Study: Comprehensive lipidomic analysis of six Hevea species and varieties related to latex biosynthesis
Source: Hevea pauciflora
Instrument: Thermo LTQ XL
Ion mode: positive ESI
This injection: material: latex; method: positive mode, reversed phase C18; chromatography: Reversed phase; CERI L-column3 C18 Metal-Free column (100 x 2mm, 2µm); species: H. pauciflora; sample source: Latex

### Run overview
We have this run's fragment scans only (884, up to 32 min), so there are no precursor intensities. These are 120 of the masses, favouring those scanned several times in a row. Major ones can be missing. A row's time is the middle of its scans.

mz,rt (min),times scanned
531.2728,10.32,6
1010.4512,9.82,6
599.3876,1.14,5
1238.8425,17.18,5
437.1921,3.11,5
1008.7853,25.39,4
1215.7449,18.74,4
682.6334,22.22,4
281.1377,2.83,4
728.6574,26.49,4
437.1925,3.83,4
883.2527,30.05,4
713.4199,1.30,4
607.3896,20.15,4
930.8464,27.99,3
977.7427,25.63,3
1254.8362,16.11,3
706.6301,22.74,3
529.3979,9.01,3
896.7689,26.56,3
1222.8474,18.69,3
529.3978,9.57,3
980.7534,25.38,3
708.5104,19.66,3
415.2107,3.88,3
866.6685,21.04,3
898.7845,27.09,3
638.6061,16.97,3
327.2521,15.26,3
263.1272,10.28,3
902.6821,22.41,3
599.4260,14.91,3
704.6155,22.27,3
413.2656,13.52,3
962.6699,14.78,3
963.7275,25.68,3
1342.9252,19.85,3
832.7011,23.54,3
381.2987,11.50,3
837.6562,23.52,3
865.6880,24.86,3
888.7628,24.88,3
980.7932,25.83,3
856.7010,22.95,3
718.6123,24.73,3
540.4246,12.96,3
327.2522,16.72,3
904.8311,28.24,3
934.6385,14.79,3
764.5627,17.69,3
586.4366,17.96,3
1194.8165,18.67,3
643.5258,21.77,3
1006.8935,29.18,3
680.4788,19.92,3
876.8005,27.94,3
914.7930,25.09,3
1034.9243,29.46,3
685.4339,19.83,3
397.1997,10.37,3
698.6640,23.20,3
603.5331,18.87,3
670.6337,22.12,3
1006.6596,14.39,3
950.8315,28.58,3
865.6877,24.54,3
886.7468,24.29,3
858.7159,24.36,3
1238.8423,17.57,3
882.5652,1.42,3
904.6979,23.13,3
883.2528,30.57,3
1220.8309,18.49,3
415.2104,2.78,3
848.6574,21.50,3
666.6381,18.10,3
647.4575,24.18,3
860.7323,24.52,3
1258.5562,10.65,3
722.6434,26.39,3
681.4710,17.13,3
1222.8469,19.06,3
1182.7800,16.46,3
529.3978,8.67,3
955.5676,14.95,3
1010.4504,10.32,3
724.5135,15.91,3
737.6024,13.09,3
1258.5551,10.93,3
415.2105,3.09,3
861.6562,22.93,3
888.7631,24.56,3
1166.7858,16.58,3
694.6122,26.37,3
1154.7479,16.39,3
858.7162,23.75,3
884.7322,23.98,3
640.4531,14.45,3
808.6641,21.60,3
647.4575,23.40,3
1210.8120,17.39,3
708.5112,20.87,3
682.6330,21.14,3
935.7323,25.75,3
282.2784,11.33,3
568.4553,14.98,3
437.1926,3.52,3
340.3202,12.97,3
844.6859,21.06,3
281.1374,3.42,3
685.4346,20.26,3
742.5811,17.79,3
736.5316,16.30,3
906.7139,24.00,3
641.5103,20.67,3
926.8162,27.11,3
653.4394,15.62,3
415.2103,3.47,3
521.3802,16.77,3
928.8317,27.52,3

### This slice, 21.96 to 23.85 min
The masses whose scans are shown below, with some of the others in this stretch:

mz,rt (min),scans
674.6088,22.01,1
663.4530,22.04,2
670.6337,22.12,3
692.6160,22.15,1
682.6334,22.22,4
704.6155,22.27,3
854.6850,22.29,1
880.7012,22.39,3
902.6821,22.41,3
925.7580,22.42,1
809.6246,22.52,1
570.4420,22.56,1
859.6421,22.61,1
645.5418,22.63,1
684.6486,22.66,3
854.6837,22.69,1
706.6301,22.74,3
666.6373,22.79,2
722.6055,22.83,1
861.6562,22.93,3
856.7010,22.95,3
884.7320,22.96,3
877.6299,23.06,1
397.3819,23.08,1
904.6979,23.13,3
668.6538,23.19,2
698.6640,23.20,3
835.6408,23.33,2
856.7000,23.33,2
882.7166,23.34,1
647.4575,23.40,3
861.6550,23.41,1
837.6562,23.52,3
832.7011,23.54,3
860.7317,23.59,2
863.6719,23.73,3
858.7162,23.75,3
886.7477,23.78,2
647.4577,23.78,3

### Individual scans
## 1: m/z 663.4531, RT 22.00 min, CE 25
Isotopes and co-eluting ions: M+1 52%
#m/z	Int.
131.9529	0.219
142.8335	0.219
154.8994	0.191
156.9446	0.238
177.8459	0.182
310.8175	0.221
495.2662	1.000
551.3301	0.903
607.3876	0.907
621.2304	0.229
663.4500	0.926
Composition C42H64O4P+; not identified further. A better scan would help confirm this.

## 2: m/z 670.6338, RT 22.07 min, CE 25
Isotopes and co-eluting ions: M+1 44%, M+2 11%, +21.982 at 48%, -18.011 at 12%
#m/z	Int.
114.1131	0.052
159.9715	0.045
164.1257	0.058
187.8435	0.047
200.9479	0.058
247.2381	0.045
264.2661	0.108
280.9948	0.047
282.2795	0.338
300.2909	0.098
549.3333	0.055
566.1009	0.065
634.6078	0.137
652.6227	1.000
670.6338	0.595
Composition C41H84NO5+; not identified further. A better scan would help confirm this.

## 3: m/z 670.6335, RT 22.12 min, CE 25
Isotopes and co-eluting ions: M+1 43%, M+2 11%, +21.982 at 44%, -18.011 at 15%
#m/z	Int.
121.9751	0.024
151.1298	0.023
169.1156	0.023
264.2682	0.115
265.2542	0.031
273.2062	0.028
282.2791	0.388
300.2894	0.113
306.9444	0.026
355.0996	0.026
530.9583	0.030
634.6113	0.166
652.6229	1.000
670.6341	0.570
Composition C41H84NO5+; not identified further.

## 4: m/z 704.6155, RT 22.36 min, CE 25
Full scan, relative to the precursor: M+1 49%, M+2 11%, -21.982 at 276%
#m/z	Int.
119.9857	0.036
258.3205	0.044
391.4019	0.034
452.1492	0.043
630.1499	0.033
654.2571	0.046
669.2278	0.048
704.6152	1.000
Composition C42H83NNaO5+; not identified further. This ion alone may not settle the call.

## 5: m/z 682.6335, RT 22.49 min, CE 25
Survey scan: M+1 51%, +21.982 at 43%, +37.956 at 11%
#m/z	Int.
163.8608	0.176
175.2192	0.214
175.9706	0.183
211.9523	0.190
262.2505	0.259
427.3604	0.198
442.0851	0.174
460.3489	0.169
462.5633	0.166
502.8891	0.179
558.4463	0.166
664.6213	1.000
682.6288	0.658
C42H84NO5+; most likely C42H83NO5 as [M+H]+. No structure assigned.

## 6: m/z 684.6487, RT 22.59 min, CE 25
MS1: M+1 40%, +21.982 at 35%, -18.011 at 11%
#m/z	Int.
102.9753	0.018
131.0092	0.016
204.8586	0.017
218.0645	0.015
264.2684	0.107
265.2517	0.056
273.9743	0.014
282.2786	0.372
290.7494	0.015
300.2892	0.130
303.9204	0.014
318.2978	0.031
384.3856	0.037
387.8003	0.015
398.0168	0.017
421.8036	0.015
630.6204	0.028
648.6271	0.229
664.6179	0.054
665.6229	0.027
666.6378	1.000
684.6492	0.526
A weak lead: Cer 42:0;O4, C42H85NO5, [M+H]+.
Peak formulas, by exact mass: 684.6492: C42H86NO5+ precursor; 666.6378: C42H84NO4+; 648.6271: C42H82NO3+; 300.2892: C18H38NO2+; 282.2786: C18H36NO+; 265.2517: C18H33O+

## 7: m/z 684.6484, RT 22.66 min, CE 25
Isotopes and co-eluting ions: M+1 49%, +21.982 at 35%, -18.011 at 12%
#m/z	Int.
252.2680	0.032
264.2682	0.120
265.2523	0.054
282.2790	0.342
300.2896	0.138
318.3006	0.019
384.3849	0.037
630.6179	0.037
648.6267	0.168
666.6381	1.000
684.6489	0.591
A weak lead: Cer 42:0;O4, C42H85NO5, [M+H]+.
Peak formulas, by exact mass: 684.6489: C42H86NO5+ precursor; 666.6381: C42H84NO4+; 648.6267: C42H82NO3+; 264.2682: C18H34N+

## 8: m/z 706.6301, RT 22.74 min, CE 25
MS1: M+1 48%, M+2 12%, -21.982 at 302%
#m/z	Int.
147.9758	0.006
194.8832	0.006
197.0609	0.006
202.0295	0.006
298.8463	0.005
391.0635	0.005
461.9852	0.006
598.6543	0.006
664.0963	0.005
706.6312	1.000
Composition C42H85NNaO5+; not identified further. This ion alone may not settle the call.

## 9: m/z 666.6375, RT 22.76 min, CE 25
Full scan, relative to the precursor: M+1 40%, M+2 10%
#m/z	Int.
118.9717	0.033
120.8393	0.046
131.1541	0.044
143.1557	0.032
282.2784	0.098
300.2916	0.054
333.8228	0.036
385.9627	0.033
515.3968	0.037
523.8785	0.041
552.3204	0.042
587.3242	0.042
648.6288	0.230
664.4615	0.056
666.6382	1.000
Composition C42H84NO4+; not identified further.

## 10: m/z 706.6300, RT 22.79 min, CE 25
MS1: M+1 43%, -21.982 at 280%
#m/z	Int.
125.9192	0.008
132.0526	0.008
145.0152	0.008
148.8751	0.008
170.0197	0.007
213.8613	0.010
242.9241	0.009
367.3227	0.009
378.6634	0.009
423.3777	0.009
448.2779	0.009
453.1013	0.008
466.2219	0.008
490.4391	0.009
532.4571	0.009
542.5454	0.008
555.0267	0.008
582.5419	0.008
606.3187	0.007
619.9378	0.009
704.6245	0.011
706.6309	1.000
Best ion formula, uncertain: C42H85NNaO5+. This ion alone may not settle the call.

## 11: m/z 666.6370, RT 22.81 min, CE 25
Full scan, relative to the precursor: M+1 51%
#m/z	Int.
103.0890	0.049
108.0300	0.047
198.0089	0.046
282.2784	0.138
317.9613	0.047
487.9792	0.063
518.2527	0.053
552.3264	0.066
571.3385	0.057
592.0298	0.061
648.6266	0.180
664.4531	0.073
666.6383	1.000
Best ion formula, uncertain: C42H84NO4+. A better scan would help confirm this.

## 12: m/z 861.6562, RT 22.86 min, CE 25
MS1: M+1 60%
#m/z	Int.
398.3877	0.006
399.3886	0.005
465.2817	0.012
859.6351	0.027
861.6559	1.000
Best ion formula, uncertain: C53H90NaO7+. This ion alone may not settle the call.

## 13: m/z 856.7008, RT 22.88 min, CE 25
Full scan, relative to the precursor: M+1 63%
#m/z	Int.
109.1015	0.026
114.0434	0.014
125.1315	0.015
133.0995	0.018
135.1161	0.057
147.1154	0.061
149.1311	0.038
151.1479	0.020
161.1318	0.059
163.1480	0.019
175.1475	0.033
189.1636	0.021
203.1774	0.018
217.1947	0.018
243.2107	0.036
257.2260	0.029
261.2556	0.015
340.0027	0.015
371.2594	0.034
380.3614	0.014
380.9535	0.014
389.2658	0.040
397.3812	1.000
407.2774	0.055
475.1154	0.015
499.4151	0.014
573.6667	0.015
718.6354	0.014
Tentatively CCCCCCC=CCC=CCCCCCCC(=O)OCC1OC(OC2CCC3(C)C(=CCC4C3CCC3(C)C(C(C)CCC(CC)C(C)C)CCC43)C2)C(O)C(O)C1O or a related isomer (C53H90O7, [M+NH4]+). Likely class: Steroids and steroid derivatives.
Chance of each structure for C53H90O7 [M+NH4]+: 0.20 CCCCCCC=CCC=CCCCCCCC(=O)OCC1OC(OC2CCC3(C)C(=CCC4C3CCC3(C)C(C(C)CCC(CC)C(C)C)CCC43)C2)C(O)C(O)C1O; 0.05 CCCCCC=CCC=CCCCCCCCC(=O)OC1C(O)C(CO)OC(OC2CCC3(C)C(=CCC4C3CCC3(C)C(C(C)CCC(CC)C(C)C)CCC43)C2)C1O; 0.75 something else
Peak formulas, by exact mass: 407.2774: C24H39O5+; 397.3812: C29H49+; 389.2658: C24H37O4+; 161.1318: C12H17+; 147.1154: C11H15+; 135.1161: C10H15+

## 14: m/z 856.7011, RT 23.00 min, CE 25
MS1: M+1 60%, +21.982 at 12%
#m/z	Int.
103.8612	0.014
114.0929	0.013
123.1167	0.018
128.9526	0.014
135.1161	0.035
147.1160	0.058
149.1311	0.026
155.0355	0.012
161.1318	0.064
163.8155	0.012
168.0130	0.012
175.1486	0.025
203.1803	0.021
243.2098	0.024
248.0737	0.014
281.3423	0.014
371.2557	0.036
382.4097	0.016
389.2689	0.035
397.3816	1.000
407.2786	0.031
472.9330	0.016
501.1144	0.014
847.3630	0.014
C53H94NO7+; most likely C53H90O7 as [M+NH4]+. No structure assigned.
Chance of each structure for C53H90O7 [M+NH4]+: 0.29 CCCCCC=CCC=CCCCCCCCC(=O)OCC1OC(OC2CCC3(C)C(=CCC4C3CCC3(C)C(C(C)CCC(CC)C(C)C)CCC43)C2)C(O)C(O)C1O; 0.07 CCCCCC=CCC=CCCCCCCCC(=O)OC1C(O)C(CO)OC(OC2CCC3(C)C(=CCC4C3CCC3(C)C(C(C)CCC(CC)C(C)C)CCC43)C2)C1O; 0.64 something else
Peak formulas, by exact mass: 397.3816: C29H49+; 161.1318: C12H17+; 147.1160: C11H15+

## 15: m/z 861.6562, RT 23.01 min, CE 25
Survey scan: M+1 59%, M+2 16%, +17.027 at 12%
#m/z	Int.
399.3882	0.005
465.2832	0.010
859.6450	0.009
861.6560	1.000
Comes out with scan 13, and together they fit one molecule, C53H90O7, as [M+NH4]+ there and [M+Na]+ here. So this ion is probably C53H90NaO7+.

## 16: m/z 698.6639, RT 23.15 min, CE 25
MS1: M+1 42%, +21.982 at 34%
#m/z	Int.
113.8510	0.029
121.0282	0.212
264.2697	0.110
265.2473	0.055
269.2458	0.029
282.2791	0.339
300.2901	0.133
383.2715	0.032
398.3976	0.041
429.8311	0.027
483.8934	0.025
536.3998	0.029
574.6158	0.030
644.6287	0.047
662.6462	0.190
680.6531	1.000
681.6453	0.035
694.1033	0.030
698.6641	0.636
C43H88NO5+; most likely C43H87NO5 as [M+H]+. No structure assigned.
Peak formulas, by exact mass: 698.6641: C43H88NO5+ precursor; 680.6531: C43H86NO4+; 398.3976: C25H52NO2+; 121.0282: C7H5O2+

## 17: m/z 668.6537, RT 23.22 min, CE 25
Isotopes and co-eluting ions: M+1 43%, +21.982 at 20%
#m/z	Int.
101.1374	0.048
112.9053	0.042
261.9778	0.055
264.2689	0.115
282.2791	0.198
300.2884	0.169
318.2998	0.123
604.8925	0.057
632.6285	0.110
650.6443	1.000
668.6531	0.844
Composition C42H86NO4+; not identified further.

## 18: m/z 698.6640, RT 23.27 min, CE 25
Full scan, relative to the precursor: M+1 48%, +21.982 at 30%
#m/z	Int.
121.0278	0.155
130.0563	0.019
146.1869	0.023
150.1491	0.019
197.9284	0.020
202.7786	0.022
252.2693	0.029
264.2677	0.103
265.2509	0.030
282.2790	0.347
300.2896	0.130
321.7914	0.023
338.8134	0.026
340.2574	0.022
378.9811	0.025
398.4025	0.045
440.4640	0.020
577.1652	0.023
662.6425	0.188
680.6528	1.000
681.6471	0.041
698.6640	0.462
C43H88NO5+; most likely C43H87NO5 as [M+H]+. No structure assigned.
Peak formulas, by exact mass: 698.6640: C43H88NO5+ precursor; 680.6528: C43H86NO4+; 662.6425: C43H84NO3+; 264.2677: C18H34N+; 121.0278: C7H5O2+

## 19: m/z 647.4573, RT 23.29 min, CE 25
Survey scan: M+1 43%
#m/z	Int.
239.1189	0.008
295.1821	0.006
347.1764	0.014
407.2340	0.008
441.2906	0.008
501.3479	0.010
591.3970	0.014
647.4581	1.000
C42H64O3P+; most likely C42H63O3P as [M+H]+. No structure assigned.
Peak formulas, by exact mass: 647.4581: C42H64O3P+ precursor; 501.3479: C31H50O3P+; 347.1764: C20H28O3P+

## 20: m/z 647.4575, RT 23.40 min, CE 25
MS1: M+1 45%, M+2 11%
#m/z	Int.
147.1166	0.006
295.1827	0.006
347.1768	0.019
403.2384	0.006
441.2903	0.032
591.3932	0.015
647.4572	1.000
C42H64O3P+; most likely C42H63O3P as [M+H]+. No structure assigned.
Peak formulas, by exact mass: 647.4572: C42H64O3P+ precursor; 591.3932: C38H56O3P+; 403.2384: C24H36O3P+; 347.1768: C27H23+; 147.1166: C11H15+

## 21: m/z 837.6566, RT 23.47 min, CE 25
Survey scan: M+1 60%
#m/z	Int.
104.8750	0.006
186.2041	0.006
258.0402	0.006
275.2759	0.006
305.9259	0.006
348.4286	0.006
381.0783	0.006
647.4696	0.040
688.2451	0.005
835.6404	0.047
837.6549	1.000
Best ion formula, uncertain: C51H90NaO7+. This ion alone may not settle the call.

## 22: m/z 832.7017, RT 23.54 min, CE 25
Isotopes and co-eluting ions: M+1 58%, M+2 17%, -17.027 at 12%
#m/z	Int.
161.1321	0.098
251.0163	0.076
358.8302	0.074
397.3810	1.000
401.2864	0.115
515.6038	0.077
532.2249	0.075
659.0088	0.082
[M+NH4]+ of C51H90O7: Sitoindoside I, CCCCCCCCCCCCCCCC(=O)OCC1OC(OC2CCC3(C)C(=CCC4C3CCC3(C)C(C(C)CCC(CC)C(C)C)CCC43)C2)C(O)C(O)C1O, or an isomer much like it. Likely class: Steroids and steroid derivatives.
Chance of each structure for C51H90O7 [M+NH4]+: 0.15 Sitoindoside I, CCCCCCCCCCCCCCCC(=O)OCC1OC(OC2CCC3(C)C(=CCC4C3CCC3(C)C(C(C)CCC(CC)C(C)C)CCC43)C2)C(O)C(O)C1O; 0.07 CCC(CCC(C)C1CCC2C3CC=C4CC(OC5OC(COC(=O)CCCCCCCCCCCCC(C)C)C(O)C(O)C5O)CCC4(C)C3CCC12C)C(C)C; 0.04 CCCCCCCCCCCCCCCC(=O)OC1C(CO)OC(OC2CCC3(C)C(=CCC4C3CCC3(C)C(C(C)CCC(CC)C(C)C)CCC43)C2)C(O)C1O; 0.03 CCCCCCCCCCCCCCCC(=O)OC1C(O)C(CO)OC(OC2CCC3(C)C(=CCC4C3CCC3(C)C(C(C)CCC(CC)C(C)C)CCC43)C2)C1O; 0.71 something else
Peak formulas, by exact mass: 397.3810: C29H49+; 161.1321: C12H17+

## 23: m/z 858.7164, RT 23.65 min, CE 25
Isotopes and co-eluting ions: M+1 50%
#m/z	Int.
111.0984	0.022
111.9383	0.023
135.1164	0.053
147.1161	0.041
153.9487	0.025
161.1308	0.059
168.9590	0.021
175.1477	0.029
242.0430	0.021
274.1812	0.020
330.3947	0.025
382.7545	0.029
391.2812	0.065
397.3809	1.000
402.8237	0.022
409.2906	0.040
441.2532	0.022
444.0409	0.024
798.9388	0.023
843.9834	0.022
[M+NH4]+ of C53H92O7: Sitoindoside II, CCCCCCCCC=CCCCCCCCC(=O)OCC1OC(OC2CCC3(C)C(=CCC4C3CCC3(C)C(C(C)CCC(CC)C(C)C)CCC43)C2)C(O)C(O)C1O, or an isomer much like it.
Chance of each structure for C53H92O7 [M+NH4]+: 0.45 Sitoindoside II, CCCCCCCCC=CCCCCCCCC(=O)OCC1OC(OC2CCC3(C)C(=CCC4C3CCC3(C)C(C(C)CCC(CC)C(C)C)CCC43)C2)C(O)C(O)C1O; 0.55 something else
Peak formulas, by exact mass: 397.3809: C29H49+; 391.2812: C24H39O4+; 161.1308: C12H17+; 147.1161: C11H15+; 135.1164: C10H15+

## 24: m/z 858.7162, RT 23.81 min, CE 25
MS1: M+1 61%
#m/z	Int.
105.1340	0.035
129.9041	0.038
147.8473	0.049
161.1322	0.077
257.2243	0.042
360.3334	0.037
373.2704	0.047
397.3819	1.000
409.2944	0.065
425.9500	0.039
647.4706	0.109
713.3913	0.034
[M+NH4]+ of C53H92O7: Sitoindoside II, CCCCCCCCC=CCCCCCCCC(=O)OCC1OC(OC2CCC3(C)C(=CCC4C3CCC3(C)C(C(C)CCC(CC)C(C)C)CCC43)C2)C(O)C(O)C1O, or an isomer much like it.
Chance of each structure for C53H92O7 [M+NH4]+: 0.44 Sitoindoside II, CCCCCCCCC=CCCCCCCCC(=O)OCC1OC(OC2CCC3(C)C(=CCC4C3CCC3(C)C(C(C)CCC(CC)C(C)C)CCC43)C2)C(O)C(O)C1O; 0.56 something else
Peak formulas, by exact mass: 647.4706: C38H65NO7+•; 397.3819: C29H49+; 257.2243: C19H29+; 161.1322: C12H17+

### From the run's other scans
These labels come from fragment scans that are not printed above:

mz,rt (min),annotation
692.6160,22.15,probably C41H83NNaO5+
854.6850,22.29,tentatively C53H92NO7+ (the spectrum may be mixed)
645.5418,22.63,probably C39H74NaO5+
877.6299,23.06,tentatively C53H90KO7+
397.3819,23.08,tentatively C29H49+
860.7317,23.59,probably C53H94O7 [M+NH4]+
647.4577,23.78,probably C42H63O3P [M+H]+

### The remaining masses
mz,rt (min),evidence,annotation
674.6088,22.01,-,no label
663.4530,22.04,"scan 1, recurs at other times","probably C42H64O4P+ (perhaps background, or a peak's tail)"
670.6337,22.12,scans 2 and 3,probably C41H84NO5+
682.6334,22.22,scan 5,probably C42H83NO5 [M+H]+
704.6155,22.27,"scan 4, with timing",probably [M+Na]+ of the molecule that gives 682.6334 (C42H83NO5)
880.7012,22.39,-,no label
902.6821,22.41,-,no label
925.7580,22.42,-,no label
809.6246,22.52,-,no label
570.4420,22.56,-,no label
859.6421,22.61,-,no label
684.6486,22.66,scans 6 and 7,"tentatively Cer 42:0;O4, C42H85NO5 [M+H]+"
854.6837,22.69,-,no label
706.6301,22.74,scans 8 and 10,probably C42H85NNaO5+
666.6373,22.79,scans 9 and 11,probably C42H84NO4+
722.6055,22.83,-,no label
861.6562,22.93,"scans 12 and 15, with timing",probably [M+Na]+ of the molecule that gives 856.7010 (C53H90O7)
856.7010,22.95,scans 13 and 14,"tentatively CCCCCCC=CCC=CCCCCCCC(=O)OCC1OC(OC2CCC3(C)C(=CCC4C3CCC3(C)C(C(C)CCC(CC)C(C)C)CCC43)C2)C(O)C(O)C1O or an isomer, C53H90O7 [M+NH4]+"
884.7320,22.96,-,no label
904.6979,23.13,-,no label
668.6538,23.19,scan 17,probably C42H86NO4+
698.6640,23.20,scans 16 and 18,probably C43H87NO5 [M+H]+
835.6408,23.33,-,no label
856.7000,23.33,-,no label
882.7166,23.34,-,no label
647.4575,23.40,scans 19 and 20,probably C42H63O3P [M+H]+
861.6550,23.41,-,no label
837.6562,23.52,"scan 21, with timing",probably [M+Na]+ of the molecule that gives 832.7011 (Sitoindoside I or an isomer)
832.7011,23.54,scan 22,"Sitoindoside I or an isomer, C51H90O7 [M+NH4]+"
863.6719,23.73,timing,probably [M+Na]+ of the molecule that gives 858.7162 (Sitoindoside II or an isomer)
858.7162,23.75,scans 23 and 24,"Sitoindoside II or an isomer, C53H92O7 [M+NH4]+"
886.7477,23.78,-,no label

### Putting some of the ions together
- At 22.22 min, 2 masses probably come from one molecule, C42H83NO5: 682.6334 [M+H]+ and 704.6155 [M+Na]+.
- At 22.95 min, 2 masses probably come from one molecule, tentatively CCCCCCC=CCC=CCCCCCCC(=O)OCC1OC(OC2CCC3(C)C(=CCC4C3CCC3(C)C(C(C)CCC(CC)C(C)C)CCC43)C2)C(O)C(O)C1O or an isomer (C53H90O7): 856.7010 [M+NH4]+ and 861.6562 [M+Na]+.
- At 23.54 min, 2 masses probably come from one molecule, Sitoindoside I or an isomer (C51H90O7): 832.7011 [M+NH4]+ and 837.6562 [M+Na]+.
- At 23.75 min, 2 masses probably come from one molecule, Sitoindoside II or an isomer (C53H92O7): 858.7162 [M+NH4]+ and 863.6719 [M+Na]+.